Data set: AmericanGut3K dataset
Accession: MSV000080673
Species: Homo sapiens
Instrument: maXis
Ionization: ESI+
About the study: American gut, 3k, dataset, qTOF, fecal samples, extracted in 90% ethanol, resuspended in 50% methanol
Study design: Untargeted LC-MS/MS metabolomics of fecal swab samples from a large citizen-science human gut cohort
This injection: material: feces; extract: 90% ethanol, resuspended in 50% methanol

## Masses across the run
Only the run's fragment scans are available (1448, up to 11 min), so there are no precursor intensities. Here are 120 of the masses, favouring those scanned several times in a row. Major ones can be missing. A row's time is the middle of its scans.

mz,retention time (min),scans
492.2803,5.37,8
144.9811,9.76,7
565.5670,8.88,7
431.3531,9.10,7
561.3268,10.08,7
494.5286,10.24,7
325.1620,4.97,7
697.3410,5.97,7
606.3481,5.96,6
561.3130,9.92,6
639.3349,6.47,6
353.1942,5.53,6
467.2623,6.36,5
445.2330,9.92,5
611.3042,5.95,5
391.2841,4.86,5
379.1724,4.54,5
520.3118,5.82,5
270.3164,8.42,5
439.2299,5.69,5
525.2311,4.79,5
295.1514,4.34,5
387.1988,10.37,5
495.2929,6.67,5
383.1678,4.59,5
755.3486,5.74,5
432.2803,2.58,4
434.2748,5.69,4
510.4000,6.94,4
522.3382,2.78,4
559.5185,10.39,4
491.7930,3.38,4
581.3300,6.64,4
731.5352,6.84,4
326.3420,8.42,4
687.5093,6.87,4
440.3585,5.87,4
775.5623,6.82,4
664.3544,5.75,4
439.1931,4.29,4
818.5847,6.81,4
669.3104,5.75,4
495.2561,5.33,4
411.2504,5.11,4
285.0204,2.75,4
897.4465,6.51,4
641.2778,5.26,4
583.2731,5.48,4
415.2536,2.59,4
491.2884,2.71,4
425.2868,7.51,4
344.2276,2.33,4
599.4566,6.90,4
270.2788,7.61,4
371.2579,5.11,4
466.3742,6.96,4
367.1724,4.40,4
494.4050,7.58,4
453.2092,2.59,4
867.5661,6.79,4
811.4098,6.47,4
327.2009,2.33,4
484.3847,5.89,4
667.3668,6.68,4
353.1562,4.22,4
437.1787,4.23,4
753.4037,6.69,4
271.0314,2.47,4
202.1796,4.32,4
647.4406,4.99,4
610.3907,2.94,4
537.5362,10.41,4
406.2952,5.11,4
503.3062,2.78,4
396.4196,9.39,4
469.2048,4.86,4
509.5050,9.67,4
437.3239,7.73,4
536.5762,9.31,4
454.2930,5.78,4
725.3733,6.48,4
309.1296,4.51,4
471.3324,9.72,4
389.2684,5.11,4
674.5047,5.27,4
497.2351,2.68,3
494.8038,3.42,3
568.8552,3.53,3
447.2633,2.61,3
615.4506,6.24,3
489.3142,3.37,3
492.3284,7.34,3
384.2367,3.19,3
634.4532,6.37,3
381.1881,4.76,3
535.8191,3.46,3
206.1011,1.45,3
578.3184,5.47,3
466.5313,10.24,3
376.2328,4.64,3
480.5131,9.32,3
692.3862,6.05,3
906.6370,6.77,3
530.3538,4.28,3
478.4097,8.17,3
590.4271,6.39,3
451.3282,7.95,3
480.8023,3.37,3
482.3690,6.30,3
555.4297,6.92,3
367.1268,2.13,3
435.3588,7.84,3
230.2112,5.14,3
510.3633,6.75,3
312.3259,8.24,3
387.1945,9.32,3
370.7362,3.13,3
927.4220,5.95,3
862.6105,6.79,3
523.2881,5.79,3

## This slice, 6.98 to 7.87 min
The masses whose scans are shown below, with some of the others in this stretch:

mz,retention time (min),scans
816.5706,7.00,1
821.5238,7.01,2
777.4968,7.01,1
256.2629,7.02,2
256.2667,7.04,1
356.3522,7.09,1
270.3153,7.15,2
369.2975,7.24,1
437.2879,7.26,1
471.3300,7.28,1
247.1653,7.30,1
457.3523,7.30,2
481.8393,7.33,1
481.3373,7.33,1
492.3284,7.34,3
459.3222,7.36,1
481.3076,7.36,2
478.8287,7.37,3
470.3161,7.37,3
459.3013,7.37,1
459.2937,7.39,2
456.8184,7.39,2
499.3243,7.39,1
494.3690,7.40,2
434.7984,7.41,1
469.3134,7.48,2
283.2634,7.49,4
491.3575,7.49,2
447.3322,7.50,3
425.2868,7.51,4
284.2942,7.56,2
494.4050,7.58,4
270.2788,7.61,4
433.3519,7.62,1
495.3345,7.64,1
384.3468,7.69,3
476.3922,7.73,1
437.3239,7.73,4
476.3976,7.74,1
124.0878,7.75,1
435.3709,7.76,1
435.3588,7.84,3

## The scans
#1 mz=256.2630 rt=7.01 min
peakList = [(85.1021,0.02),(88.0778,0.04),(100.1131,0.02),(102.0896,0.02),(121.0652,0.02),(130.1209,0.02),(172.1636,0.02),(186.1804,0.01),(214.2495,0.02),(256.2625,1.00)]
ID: The ion is C16H34NO+. This scan alone may not settle the call.

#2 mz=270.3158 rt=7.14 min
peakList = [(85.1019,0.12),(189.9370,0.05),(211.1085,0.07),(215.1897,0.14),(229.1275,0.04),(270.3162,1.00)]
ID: The ion is C18H40N+.

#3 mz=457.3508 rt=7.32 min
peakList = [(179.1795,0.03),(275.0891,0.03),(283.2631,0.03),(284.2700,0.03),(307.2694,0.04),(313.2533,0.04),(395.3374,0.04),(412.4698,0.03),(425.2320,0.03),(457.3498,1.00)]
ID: Tentative composition C26H49O6+. This scan alone may not settle the call.

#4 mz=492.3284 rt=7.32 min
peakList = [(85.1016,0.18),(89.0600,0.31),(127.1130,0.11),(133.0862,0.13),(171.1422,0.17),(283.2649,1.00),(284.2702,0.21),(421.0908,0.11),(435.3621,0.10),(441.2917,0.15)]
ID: Tentative composition C28H46NO6+. This scan alone may not settle the call.

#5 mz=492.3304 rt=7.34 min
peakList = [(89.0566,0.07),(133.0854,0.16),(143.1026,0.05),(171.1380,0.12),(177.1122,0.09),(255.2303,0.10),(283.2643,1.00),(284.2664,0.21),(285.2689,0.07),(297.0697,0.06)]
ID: Tentative composition C28H46NO6+. This scan alone may not settle the call. (p = 0.69).
Fragment ions:
m/z 171.1380 C10H19O2+
m/z 255.2303 C16H31O2+
m/z 283.2643 C18H35O2+

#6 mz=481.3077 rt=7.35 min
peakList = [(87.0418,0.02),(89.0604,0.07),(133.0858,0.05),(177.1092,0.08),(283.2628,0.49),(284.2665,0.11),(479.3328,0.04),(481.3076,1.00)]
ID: Tentative composition C29H46KO3+. This ion alone may not settle the call. (p = 0.55).
Fragment ions:
m/z 283.2628 C18H35O2+ (loss of C11H11KO)
m/z 481.3076 precursor

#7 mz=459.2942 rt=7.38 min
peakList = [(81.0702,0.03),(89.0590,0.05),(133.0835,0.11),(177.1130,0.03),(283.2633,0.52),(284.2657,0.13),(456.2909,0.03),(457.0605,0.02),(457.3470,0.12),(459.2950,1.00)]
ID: Tentative composition C24H43O8+. This scan alone may not settle the call. (p = 0.81).
Fragment ions:
m/z 81.0702 C6H9+
m/z 89.0590 C4H9O2+
m/z 283.2633 C18H35O2+ (loss of C6H8O6)
m/z 459.2950 precursor

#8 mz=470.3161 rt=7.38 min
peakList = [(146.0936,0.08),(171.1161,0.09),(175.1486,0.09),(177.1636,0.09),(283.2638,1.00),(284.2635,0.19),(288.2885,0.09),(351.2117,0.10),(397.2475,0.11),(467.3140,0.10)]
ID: Low-mass fragments fit 171.1161 C13H15+. No formula scored well. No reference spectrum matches.

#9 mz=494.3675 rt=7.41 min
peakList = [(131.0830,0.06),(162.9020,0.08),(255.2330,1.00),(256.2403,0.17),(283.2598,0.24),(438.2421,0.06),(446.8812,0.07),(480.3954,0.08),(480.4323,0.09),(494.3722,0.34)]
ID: Tentative composition C29H52NO3S+. This scan alone may not settle the call.

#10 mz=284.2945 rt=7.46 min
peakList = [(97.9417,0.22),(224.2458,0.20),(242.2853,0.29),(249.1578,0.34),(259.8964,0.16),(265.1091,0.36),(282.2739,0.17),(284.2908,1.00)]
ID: Tentative composition C18H38NO+.

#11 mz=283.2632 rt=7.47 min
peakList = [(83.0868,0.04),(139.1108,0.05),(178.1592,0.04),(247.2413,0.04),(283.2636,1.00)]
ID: C18H35O2+; most likely C18H34O2 as [M+H]+. No structure assigned. (p = 0.88).
Fragment ions:
m/z 139.1108 C9H15O+ (loss of C9H20O)
m/z 247.2413 C18H31+ (loss of 2 H2O)
m/z 283.2636 precursor
Structure candidates for C18H34O2 [M+H]+, most likely first:
5-tetradecyloxolan-2-one, CCCCCCCCCCCCCCC1CCC(=O)O1 (38%)
6-tridecyloxan-2-one, CCCCCCCCCCCCCC1CCCC(=O)O1 (7%)
nonyl (E)-non-5-enoate, CCCC=CCCCC(=O)OCCCCCCCCC (7%)
none of these (48%)

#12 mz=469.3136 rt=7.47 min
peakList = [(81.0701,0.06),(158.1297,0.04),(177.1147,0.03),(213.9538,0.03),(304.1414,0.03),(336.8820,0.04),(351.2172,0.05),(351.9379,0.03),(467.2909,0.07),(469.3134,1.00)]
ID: Tentative composition C26H45O7+. This scan alone may not settle the call.

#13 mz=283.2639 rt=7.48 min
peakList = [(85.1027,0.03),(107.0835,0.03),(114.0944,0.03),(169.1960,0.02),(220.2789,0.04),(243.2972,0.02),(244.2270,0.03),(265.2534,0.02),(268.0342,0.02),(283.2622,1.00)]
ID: Tentative composition C18H35O2+. This scan alone may not settle the call.

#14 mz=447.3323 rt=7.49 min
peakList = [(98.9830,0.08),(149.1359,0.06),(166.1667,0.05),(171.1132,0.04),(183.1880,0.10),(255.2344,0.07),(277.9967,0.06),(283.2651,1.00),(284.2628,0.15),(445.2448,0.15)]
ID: Tentative composition C24H47O7+. This scan alone may not settle the call.

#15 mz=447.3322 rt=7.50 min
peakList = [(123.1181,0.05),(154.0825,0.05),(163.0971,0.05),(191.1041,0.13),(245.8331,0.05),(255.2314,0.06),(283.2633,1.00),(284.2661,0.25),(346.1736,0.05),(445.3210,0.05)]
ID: Tentative composition C24H47O7+. This scan alone may not settle the call. (p = 0.80).
Fragment ions:
m/z 163.0971 C7H15O4+
m/z 255.2314 C16H31O2+ (loss of C8H16O5)
m/z 283.2633 C18H35O2+ (loss of C6H12O5)
Structure candidates for C24H46O7 [M+H]+, most likely first:
2-[2-[2-(2-hexadecanoyloxyethoxy)ethoxy]ethoxy]acetic acid, CCCCCCCCCCCCCCCC(=O)OCCOCCOCCOCC(=O)O (15%)
CCCCCCC(O)CCCCCCCCCCC(=O)OC(CO)C1OCC(O)C1O (3%)
CCCCCCCCCCCCCCCC(=O)OCCOCC(O)C1OCC(O)C1O (3%)
none of these (79%)

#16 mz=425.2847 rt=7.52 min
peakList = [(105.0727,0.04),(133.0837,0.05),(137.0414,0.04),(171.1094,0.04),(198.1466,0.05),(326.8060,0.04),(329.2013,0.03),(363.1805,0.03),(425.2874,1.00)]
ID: Tentative composition C22H42NaO6+. This scan alone may not settle the call.

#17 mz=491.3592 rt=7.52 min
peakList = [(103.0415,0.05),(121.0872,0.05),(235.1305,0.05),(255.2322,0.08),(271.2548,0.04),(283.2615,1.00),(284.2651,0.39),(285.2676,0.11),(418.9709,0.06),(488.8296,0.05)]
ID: [M+H]+ of C26H50O8; a weak lead is CCCCCCCCCCCCCCCC(=O)OCCOCCOCCOCCOCC(=O)O or something close to it. This scan alone may not settle the call. (p = 0.67).
Fragment ions:
m/z 255.2322 C16H31O2+
m/z 283.2615 C18H35O2+

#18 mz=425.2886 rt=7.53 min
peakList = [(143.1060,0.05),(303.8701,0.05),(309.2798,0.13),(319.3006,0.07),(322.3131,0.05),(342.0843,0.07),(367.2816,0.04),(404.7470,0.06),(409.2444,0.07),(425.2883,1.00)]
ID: Tentative composition C24H41O6+.

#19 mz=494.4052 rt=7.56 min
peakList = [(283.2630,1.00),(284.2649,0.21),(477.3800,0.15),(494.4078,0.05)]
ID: The ion is C26H56NO7+. Some main peaks are unassigned, so the spectrum may be mixed.

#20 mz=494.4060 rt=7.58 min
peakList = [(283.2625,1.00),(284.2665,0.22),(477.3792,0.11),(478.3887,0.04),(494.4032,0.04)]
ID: The ion is C26H56NO7+. Some main peaks are unassigned, so the spectrum may be mixed.

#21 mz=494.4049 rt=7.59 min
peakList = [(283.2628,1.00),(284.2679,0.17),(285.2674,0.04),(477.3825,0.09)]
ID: The ion is C26H56NO7+. Some main peaks are unassigned, so the spectrum may be mixed.

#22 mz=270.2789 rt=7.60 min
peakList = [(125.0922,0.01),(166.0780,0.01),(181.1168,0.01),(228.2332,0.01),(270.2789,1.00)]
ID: Tentative composition C17H36NO+.

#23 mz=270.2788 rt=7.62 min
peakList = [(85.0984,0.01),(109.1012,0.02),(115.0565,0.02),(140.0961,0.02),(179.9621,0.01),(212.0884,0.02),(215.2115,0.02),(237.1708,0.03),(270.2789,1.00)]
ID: The ion is C17H36NO+. This scan alone may not settle the call.

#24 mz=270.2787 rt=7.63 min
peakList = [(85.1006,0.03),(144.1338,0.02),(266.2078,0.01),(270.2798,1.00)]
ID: The ion is C17H36NO+.

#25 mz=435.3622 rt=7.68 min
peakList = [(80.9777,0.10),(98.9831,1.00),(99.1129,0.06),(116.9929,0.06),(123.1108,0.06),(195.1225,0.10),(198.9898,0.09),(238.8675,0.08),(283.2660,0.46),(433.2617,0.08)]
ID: C24H52O4P+; most likely C24H51O4P as [M+H]+. No structure assigned. (p = 0.82). Likely class: Organic phosphoric acids and derivatives. This scan alone may not settle the call.
Fragment ions:
m/z 98.9831 H4O4P+

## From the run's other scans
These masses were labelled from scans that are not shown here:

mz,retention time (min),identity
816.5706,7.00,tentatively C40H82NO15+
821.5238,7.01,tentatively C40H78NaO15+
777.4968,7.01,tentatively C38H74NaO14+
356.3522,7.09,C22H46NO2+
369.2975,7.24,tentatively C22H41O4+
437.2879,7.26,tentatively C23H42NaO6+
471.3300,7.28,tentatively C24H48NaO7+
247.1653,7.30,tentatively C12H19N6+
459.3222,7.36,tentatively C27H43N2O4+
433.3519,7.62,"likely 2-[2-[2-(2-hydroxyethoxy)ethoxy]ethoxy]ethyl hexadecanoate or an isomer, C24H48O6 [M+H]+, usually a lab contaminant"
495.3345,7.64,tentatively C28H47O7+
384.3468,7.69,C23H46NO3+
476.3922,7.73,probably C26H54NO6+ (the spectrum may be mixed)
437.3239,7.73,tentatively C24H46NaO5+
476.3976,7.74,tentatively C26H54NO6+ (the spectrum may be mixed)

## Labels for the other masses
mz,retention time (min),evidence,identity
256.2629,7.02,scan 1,probably C16H34NO+
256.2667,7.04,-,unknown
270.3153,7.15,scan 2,probably C18H40N+
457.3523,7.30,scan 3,tentatively C26H49O6+
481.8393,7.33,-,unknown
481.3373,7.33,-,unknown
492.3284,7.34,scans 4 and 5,tentatively C28H46NO6+
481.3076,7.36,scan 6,tentatively C29H46KO3+
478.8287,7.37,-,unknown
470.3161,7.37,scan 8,unknown
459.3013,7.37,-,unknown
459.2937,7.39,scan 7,tentatively C24H43O8+
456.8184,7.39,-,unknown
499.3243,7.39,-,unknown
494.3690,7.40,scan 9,tentatively C29H52NO3S+
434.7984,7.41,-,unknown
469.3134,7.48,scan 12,tentatively C26H45O7+
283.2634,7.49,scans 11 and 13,probably C18H34O2 [M+H]+
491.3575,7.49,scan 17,"tentatively CCCCCCCCCCCCCCCC(=O)OCCOCCOCCOCCOCC(=O)O or an isomer, C26H50O8 [M+H]+, usually a lab contaminant"
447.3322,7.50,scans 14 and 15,tentatively C24H47O7+
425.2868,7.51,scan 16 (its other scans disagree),tentatively C22H42NaO6+
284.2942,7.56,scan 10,tentatively C18H38NO+
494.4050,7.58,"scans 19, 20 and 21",probably C26H56NO7+ (the spectrum may be mixed)
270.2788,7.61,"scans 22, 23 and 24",tentatively C17H36NO+
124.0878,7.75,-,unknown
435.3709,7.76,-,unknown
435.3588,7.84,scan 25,probably C24H51O4P [M+H]+